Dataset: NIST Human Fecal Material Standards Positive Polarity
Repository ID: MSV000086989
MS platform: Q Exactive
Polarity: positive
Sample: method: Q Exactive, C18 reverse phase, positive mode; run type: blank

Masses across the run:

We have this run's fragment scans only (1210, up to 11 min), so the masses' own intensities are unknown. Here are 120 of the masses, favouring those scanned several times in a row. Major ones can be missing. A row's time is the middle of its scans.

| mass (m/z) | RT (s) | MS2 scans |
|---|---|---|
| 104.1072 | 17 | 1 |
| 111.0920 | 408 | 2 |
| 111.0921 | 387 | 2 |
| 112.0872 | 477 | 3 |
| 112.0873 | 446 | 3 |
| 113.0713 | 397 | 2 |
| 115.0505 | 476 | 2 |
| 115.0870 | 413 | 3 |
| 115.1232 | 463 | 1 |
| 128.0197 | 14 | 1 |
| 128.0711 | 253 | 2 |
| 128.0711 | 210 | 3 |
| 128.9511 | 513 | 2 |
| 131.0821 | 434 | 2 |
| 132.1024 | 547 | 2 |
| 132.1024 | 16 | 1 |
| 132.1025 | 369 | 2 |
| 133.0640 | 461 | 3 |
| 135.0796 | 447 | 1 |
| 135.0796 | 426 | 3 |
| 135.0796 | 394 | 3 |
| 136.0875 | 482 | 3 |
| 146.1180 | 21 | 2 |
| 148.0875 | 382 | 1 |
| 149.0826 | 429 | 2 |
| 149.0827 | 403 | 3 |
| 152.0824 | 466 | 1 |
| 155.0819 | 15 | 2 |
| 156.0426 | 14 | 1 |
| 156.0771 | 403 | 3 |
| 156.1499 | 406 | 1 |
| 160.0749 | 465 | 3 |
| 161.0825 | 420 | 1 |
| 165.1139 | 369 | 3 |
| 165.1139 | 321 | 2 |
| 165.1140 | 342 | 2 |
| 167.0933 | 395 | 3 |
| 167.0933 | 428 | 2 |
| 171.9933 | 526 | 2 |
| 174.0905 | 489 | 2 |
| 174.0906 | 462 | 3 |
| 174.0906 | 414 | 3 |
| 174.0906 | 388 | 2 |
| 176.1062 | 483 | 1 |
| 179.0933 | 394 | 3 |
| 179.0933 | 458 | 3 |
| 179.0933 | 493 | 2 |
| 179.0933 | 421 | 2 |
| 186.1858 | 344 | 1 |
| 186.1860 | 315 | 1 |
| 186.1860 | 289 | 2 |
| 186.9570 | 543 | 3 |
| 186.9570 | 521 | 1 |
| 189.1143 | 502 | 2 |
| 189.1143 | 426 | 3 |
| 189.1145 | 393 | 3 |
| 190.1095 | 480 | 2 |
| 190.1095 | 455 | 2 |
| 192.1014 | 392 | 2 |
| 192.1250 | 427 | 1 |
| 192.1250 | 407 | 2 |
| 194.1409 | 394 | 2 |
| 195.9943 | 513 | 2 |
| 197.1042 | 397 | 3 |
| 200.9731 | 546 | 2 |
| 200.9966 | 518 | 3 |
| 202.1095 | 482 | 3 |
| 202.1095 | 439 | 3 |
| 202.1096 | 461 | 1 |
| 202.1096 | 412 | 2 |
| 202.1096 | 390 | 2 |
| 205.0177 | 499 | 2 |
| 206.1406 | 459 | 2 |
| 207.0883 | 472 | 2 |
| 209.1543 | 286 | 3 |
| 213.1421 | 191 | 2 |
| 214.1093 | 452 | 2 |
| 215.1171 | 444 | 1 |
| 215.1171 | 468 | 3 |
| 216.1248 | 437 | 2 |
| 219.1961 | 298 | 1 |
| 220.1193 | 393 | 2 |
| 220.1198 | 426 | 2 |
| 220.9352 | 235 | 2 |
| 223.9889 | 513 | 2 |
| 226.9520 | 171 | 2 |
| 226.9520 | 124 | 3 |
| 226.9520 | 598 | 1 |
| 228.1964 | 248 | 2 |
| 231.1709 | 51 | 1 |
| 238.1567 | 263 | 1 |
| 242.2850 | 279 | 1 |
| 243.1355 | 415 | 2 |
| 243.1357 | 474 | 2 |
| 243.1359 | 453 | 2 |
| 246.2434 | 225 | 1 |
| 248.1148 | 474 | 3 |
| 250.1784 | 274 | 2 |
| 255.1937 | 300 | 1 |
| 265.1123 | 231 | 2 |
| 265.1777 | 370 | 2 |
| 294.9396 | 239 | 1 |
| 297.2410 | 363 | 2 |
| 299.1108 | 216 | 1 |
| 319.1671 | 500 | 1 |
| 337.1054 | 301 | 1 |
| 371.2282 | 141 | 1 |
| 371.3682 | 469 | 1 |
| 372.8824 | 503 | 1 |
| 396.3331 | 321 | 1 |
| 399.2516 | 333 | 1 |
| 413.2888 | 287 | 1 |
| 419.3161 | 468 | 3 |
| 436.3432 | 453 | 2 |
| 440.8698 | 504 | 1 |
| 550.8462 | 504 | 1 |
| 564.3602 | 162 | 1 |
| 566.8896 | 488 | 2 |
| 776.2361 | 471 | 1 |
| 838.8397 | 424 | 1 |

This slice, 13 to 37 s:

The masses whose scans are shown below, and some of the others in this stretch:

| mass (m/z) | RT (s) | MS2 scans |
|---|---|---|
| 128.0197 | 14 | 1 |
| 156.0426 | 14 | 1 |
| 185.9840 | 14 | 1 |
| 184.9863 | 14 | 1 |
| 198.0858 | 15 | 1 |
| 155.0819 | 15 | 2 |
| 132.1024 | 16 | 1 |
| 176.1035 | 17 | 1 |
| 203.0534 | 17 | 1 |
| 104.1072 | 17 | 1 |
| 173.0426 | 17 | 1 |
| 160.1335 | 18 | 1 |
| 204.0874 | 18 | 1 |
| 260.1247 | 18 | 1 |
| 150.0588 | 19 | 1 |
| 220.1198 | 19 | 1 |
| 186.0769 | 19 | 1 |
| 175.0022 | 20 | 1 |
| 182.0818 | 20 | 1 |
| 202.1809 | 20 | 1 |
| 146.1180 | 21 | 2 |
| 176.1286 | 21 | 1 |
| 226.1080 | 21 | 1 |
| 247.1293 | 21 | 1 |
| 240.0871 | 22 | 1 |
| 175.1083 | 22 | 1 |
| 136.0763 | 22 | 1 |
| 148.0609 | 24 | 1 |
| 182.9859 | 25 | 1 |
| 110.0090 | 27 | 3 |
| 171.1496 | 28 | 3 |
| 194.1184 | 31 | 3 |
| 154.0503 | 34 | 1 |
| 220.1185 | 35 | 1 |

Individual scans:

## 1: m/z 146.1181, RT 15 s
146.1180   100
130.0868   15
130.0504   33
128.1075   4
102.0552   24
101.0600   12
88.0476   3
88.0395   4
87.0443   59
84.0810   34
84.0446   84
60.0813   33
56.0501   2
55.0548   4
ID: The ion is C7H16NO2+. (p = 1.00).
Assigned peaks:
55.0548 C4H7+ (C3H9NO2 lost)
60.0813 C3H10N+ (C4H6O2 lost)
84.0446 C4H6NO+
84.0810 C5H10N+ (C2H6O2 lost)
87.0443 C4H7O2+ (C3H9N lost)
88.0395 C3H6NO2+ (C4H10 lost)
101.0600 C5H9O2+ (C2H7N lost)
102.0552 C4H8NO2+ (C3H8 lost)
128.1075 C7H14NO+ (H2O lost)
130.0868 C6H12NO2+ (CH4 lost)
146.1180 C7H16NO2+ precursor

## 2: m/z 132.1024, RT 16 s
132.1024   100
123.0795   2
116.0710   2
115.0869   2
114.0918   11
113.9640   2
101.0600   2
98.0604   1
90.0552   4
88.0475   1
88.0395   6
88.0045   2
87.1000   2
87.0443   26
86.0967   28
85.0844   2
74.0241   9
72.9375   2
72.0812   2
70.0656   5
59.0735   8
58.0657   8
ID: Likely formula C6H13NO2 ([M+H]+, ion C6H14NO2+). (p = 0.79).
Assigned peaks:
58.0657 C3H8N+ (C3H6O2 lost)
70.0656 C4H8N+ (C2H6O2 lost)
72.0812 C4H10N+ (C2H4O2 lost)
74.0241 C2H4NO2+ (C4H10 lost)
86.0967 C5H12N+ (CH2O2 lost)
87.0443 C4H7O2+ (C2H7N lost)
88.0395 C3H6NO2+ (C3H8 lost)
90.0552 C3H8NO2+ (C3H6 lost)
98.0604 C5H8NO+
101.0600 C5H9O2+ (CH5N lost)
114.0918 C6H12NO+ (H2O lost)
116.0710 C5H10NO2+ (CH4 lost)
132.1024 C6H14NO2+ precursor

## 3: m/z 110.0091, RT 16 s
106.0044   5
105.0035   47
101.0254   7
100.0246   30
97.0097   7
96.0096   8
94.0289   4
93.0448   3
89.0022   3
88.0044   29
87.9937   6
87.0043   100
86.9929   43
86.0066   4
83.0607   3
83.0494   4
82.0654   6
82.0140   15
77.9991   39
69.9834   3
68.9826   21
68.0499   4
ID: Likely magnesium adduct ion: MgC3H4NO2+. (p = 0.96)

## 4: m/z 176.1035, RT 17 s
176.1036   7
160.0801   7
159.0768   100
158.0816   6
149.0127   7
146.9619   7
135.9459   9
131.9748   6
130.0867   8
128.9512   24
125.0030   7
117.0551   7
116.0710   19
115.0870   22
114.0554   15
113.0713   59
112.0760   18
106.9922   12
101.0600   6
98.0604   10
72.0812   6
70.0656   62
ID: Tentative: Citrulline (C6H13N3O3, [M+H]+), NC(=O)NCCCC(N)C(=O)O, or a close isomer. (Carboxylic acids and derivatives).
Assigned peaks:
70.0656 C4H8N+
113.0713 C5H9N2O+ (CH5NO2 lost)
114.0554 C5H8NO2+ (CH6N2O lost)
115.0870 C5H11N2O+ (CH3NO2 lost)
116.0710 C5H10NO2+ (CH4N2O lost)
159.0768 C6H11N2O3+ (NH3 lost)
176.1036 C6H14N3O3+ precursor

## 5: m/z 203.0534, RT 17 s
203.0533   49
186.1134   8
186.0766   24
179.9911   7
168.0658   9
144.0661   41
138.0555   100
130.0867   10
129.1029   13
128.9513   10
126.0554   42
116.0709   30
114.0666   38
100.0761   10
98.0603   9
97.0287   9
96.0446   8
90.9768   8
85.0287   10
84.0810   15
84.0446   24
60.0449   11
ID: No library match. Formula: undetermined. By mass alone: 138.0555 C7H8NO2+, 126.0554 C6H8NO2+, 98.0603 C5H8NO+, 97.0287 C5H5O2+, 96.0446 C5H6NO+, 85.0287 C4H5O2+, 84.0446 C4H6NO+, 60.0449 C2H6NO+.

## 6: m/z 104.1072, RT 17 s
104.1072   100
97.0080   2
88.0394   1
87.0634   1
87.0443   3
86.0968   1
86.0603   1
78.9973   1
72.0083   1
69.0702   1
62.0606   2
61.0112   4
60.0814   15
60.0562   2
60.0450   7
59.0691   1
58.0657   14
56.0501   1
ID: C5H14NO, seen as [M]+; assigned to Choline, C[N+](C)(C)CCO. (p = 0.92).
Assigned peaks:
56.0501 C3H6N+
58.0657 C3H8N+ dimethyliminium
60.0450 C2H6NO+ (C3H8 lost)
60.0814 C3H10N+ protonated trimethylamine
62.0606 C2H8NO+ (C3H6 lost)
69.0702 C5H9+ (H2O + NH3 lost)
86.0968 C5H12N+ (H2O lost)
104.1072 C5H14NO+ precursor
Possible structures for C5H14NO [M]+ (probability):
Choline, C[N+](C)(C)CCO 0.92
not listed 0.08

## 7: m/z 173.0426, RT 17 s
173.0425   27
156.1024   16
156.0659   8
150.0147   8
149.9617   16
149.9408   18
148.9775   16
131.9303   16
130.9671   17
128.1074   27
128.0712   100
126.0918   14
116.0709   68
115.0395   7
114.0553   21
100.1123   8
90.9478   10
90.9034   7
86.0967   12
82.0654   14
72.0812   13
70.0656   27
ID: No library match. Formula: undetermined.

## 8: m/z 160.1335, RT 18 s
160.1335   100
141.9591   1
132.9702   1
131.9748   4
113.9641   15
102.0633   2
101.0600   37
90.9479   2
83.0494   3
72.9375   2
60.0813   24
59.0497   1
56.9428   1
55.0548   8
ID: The ion is C8H18NO2+. (p = 1.00).
Assigned peaks:
55.0548 C4H7+
60.0813 C3H10N+
83.0494 C5H7O+
101.0600 C5H9O2+ (C3H9N lost)
160.1335 C8H18NO2+ precursor

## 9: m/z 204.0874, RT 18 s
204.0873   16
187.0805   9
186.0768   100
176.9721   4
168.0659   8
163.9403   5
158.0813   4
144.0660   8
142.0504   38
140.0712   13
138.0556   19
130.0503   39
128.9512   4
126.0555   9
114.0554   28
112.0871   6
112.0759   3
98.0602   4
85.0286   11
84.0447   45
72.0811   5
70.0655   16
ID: Likely formula C8H13NO5 ([M+H]+, ion C8H14NO5+). (p = 0.84). Class: Carboxylic acids and derivatives.
Assigned peaks:
70.0655 C4H8N+
72.0811 C4H10N+
84.0447 C4H6NO+
85.0286 C4H5O2+
98.0602 C5H8NO+
114.0554 C5H8NO2+ (C3H6O3 lost)
126.0555 C6H8NO2+ (C2H6O3 lost)
130.0503 C5H8NO3+ (C3H6O2 lost)
138.0556 C7H8NO2+
140.0712 C7H10NO2+ (CH2O2 + H2O lost)
142.0504 C6H8NO3+ (C2H6O2 lost)
144.0660 C6H10NO3+ (C2H4O2 lost)
168.0659 C8H10NO3+ (2 H2O lost)
186.0768 C8H12NO4+ (H2O lost)
204.0873 C8H14NO5+ precursor

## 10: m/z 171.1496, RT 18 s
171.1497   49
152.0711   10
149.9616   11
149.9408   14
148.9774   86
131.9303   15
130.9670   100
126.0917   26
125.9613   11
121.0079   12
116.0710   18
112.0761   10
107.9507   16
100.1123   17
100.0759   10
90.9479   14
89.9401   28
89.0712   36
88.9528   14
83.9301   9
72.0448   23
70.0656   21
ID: Tentative composition C9H19N2O+. Some main peaks are unassigned, so the spectrum may be mixed.

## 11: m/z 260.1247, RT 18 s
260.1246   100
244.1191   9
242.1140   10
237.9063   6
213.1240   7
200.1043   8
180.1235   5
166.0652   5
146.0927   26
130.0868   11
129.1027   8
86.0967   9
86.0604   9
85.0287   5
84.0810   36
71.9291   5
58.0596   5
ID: Likely formula C10H17N3O5 ([M+H]+, ion C10H18N3O5+). (p = 0.78). Class: Carboxylic acids and derivatives.
Assigned peaks:
84.0810 C5H10N+
85.0287 C4H5O2+
86.0604 C4H8NO+
86.0967 C5H12N+
129.1027 C6H13N2O+
130.0868 C6H12NO2+
146.0927 C5H12N3O2+
200.1043 C8H14N3O3+ (C2H4O2 lost)
242.1140 C10H16N3O4+ (H2O lost)
260.1246 C10H18N3O5+ precursor

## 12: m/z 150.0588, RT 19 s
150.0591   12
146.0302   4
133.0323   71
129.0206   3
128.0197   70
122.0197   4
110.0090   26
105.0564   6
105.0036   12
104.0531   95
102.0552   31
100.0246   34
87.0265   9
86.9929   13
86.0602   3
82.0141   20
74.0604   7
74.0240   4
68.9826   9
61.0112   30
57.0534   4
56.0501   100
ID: C5H11NO2S, seen as [M+H]+; assigned to Methionine, CSCCC(N)C(=O)O. (p = 0.92). Class: Carboxylic acids and derivatives.
Assigned peaks:
56.0501 C3H6N+ (C2H6O2S lost)
61.0112 C2H5S+ (C3H7NO2 lost)
74.0604 C3H8NO+ (C2H4OS lost)
87.0265 C4H7S+ (CH5NO2 lost)
102.0552 C4H8NO2+ (CH4S lost)
104.0531 C4H10NS+ (CH2O2 lost)
133.0323 C5H9O2S+ (NH3 lost)
150.0591 C5H12NO2S+ precursor
Possible structures for C5H11NO2S [M+H]+ (probability):
Methionine, CSCCC(N)C(=O)O 0.92
not listed 0.08

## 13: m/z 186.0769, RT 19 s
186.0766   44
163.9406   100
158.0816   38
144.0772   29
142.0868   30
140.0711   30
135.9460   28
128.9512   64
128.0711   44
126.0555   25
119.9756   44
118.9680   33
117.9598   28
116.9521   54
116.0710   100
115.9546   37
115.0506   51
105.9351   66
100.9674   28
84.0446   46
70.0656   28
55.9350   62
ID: Tentative composition C8H12NO4+. Some main peaks are unassigned, so the spectrum may be mixed.

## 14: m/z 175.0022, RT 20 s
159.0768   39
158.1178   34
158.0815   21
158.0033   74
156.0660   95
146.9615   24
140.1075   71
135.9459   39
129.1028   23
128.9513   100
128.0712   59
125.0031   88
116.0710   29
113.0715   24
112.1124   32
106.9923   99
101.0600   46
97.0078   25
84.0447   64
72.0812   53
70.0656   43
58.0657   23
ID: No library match. Formula: undetermined.

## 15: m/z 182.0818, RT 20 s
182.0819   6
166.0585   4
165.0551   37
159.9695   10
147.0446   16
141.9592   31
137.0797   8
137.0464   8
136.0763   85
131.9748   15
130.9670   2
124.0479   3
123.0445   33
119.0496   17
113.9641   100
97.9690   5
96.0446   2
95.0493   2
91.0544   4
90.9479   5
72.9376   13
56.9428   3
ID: The ion is C9H12NO3+. (p = 1.00). Class: Carboxylic acids and derivatives.
Assigned peaks:
91.0544 C7H7+ (C2H5NO3 lost)
119.0496 C8H7O+ (CH5NO2 lost)
123.0445 C7H7O2+ (C2H5NO lost)
136.0763 C8H10NO+ (CH2O2 lost)
147.0446 C9H7O2+ (H2O + NH3 lost)
165.0551 C9H9O3+ (NH3 lost)
182.0819 C9H12NO3+ precursor

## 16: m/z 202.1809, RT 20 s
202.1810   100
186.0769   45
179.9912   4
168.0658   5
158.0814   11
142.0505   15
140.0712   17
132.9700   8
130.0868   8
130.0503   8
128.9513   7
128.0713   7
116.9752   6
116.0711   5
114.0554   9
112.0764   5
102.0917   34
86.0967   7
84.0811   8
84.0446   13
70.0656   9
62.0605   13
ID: The ion is C11H24NO2+.

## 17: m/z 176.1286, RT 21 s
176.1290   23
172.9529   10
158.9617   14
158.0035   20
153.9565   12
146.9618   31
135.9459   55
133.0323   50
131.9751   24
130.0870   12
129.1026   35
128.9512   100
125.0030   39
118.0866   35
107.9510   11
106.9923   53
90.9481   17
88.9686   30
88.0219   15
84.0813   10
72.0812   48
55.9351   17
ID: Likely formula C8H17NO3 ([M+H]+, ion C8H18NO3+). Some main peaks are unassigned, so the spectrum may be mixed.

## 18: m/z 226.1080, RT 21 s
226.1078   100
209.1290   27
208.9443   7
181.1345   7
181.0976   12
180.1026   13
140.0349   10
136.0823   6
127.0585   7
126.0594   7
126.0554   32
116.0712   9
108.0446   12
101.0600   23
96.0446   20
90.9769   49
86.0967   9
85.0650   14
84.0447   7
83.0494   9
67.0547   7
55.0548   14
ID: Tentative composition C11H16NO4+.

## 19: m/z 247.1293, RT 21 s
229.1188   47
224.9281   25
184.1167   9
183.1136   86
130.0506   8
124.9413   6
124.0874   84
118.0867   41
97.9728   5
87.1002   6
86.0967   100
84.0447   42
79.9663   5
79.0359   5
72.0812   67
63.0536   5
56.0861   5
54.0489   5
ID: [M+H]+ of C10H18N2O5; a weak lead is H-glu-val-oh, CC(C)C(NC(=O)C(N)CCC(=O)O)C(=O)O or something close to it. (p = 0.53). Class: Carboxylic acids and derivatives.
Assigned peaks:
72.0812 C4H10N+
84.0447 C4H6NO+
86.0967 C5H12N+
118.0867 C5H12NO2+
130.0506 C5H8NO3+
183.1136 C9H15N2O2+ (CH2O2 + H2O lost)
229.1188 C10H17N2O4+ (H2O lost)

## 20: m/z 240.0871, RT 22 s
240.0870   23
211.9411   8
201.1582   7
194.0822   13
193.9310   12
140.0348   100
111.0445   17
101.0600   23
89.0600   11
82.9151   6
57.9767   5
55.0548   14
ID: Likely formula C11H13NO5 ([M+H]+, ion C11H14NO5+). (p = 0.92). Class: Pyridines and derivatives.
Assigned peaks:
55.0548 C4H7+
89.0600 C4H9O2+
101.0600 C5H9O2+
111.0445 C6H7O2+
140.0348 C6H6NO3+
194.0822 C10H12NO3+ (CH2O2 lost)
240.0870 C11H14NO5+ precursor

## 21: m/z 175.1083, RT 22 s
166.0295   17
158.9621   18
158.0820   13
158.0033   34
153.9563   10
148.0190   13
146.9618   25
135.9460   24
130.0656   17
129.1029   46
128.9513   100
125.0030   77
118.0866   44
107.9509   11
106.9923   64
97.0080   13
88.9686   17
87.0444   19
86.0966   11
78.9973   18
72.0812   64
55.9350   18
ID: Likely formula C7H14N2O3 ([M+H]+, ion C7H15N2O3+). Some main peaks are unassigned, so the spectrum may be mixed.

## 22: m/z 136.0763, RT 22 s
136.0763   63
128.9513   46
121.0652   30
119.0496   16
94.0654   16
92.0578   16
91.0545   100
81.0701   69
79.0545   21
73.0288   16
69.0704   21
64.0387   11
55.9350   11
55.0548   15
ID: The ion is C8H10NO+. Possibly formed in the source. (p = 0.92).
Assigned peaks:
55.0548 C4H7+ (C4H3NO lost)
69.0704 C5H9+ (C3HNO lost)
79.0545 C6H7+ (C2H3NO lost)
81.0701 C6H9+ (C2HNO lost)
91.0545 C7H7+ (CH3NO lost)
94.0654 C6H8N+ (C2H2O lost)
119.0496 C8H7O+ (NH3 lost)
136.0763 C8H10NO+ precursor

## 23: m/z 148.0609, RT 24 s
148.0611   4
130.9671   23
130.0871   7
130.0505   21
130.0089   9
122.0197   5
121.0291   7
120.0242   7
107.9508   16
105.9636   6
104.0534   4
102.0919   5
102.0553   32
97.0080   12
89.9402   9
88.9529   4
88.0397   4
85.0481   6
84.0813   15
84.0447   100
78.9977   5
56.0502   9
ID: C5H9NO4, seen as [M+H]+; assigned to glutamic acid, NC(CCC(=O)O)C(=O)O. (p = 0.94). Class: Carboxylic acids and derivatives.
Assigned peaks:
56.0502 C3H6N+ (C2H4O4 lost)
84.0447 C4H6NO+ (CH2O2 + H2O lost)
88.0397 C3H6NO2+ (C2H4O2 lost)
102.0553 C4H8NO2+ (CH2O2 lost)
130.0505 C5H8NO3+ (H2O lost)
148.0611 C5H10NO4+ precursor
Possible structures for C5H9NO4 [M+H]+ (probability):
glutamic acid, NC(CCC(=O)O)C(=O)O 0.94
not listed 0.06

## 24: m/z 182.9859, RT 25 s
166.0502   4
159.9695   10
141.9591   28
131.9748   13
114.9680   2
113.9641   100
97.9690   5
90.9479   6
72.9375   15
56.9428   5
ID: Likely inorganic or metal-containing ion. (p = 0.80)

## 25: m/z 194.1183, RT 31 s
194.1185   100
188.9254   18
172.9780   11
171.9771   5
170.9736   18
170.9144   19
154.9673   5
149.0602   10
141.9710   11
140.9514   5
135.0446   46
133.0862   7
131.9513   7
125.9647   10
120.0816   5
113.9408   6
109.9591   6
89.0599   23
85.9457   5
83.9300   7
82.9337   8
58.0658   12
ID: The ion is C11H16NO2+. A better scan would help confirm this.

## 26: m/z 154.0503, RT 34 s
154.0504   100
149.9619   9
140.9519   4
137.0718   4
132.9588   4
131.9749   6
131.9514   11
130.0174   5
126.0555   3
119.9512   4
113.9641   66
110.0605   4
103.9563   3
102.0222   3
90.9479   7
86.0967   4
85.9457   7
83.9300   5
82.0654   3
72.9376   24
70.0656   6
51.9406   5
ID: Tentative composition C7H8NO3+. Possibly formed in the source. Some main peaks are unassigned, so the spectrum may be mixed.

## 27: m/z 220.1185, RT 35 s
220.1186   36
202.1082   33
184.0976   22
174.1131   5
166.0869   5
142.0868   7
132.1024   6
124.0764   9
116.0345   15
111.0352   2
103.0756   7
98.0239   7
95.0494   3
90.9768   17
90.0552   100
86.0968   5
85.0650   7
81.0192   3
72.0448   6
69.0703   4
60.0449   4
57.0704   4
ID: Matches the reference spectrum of pantothenic acid. Formula C9H17NO5, ion [M+H]+, structure CC(C)(CO)C(O)C(=O)NCCC(=O)O. Compound class: Organic oxygen compounds > Organooxygen compounds.
Assigned peaks:
57.0704 C4H9+
69.0703 C5H9+
72.0448 C3H6NO+
85.0650 C5H9O+
86.0968 C5H12N+
90.0552 C3H8NO2+
95.0494 C6H7O+
98.0239 C4H4NO2+
103.0756 C5H11O2+ from *C(O)C(C)(C)CO
116.0345 C4H6NO3+ from *C(=O)NCCC(=O)O
124.0764 C7H10NO+
142.0868 C7H12NO2+ (C2H6O3 lost)
166.0869 C9H12NO2+ (3 H2O lost)
174.1131 C8H16NO3+ (CH2O2 lost)
184.0976 C9H14NO3+ (2 H2O lost)
202.1082 C9H16NO4+ (H2O lost)
220.1186 C9H18NO5+ precursor

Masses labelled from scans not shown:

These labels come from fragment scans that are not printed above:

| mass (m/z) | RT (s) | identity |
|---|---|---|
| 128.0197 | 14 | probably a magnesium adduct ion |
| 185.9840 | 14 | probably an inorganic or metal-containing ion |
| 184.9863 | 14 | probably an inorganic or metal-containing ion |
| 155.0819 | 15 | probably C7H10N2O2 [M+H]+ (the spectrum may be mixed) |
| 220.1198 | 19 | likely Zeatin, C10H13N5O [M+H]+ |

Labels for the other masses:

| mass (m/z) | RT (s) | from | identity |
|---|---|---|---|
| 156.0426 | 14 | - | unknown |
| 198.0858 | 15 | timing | probably [M+Na]+ of the molecule that gives 176.1035 (tentatively Citrulline or an isomer) |
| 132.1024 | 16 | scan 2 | probably C6H13NO2 [M+H]+ |
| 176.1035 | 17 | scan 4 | tentatively Citrulline or an isomer, C6H13N3O3 [M+H]+ |
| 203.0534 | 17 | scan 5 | unknown |
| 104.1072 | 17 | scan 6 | Choline, C5H14NO [M]+ |
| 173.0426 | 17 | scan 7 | unknown |
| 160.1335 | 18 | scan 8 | C8H18NO2+ |
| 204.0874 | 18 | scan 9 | probably C8H13NO5 [M+H]+ |
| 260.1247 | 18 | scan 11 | probably C10H17N3O5 [M+H]+ |
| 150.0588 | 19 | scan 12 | Methionine, C5H11NO2S [M+H]+ |
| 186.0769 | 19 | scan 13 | tentatively C8H12NO4+ (the spectrum may be mixed) |
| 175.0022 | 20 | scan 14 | unknown |
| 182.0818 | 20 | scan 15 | C9H12NO3+ |
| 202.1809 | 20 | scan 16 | probably C11H24NO2+ |
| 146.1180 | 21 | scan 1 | C7H16NO2+ |
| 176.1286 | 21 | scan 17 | probably C8H17NO3 [M+H]+ (the spectrum may be mixed) |
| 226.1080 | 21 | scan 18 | tentatively C11H16NO4+ |
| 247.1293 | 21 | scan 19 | tentatively H-glu-val-oh or an isomer, C10H18N2O5 [M+H]+ |
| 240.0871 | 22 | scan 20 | probably C11H13NO5 [M+H]+ |
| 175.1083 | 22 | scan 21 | probably C7H14N2O3 [M+H]+ (the spectrum may be mixed) |
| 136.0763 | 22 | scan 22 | C8H10NO+ |
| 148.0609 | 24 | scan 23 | glutamic acid, C5H9NO4 [M+H]+ |
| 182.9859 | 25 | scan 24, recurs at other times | probably an inorganic or metal-containing ion (perhaps background, or a peak's tail) |
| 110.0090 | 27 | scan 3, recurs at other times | probably a magnesium adduct ion (perhaps background, or a peak's tail) |
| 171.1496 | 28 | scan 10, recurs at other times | tentatively C9H19N2O+ (the spectrum may be mixed) (perhaps background, or a peak's tail) |
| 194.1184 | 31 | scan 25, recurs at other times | probably C11H16NO2+ (perhaps background, or a peak's tail) |
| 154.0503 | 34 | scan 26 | tentatively C7H8NO3+ (the spectrum may be mixed) |
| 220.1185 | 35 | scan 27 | putatively pantothenic acid, C9H17NO5 [M+H]+ |

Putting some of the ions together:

- At 17 s, 2 masses probably come from one molecule, tentatively Citrulline or an isomer (C6H13N3O3): 176.1035 [M+H]+ and 198.0858 [M+Na]+.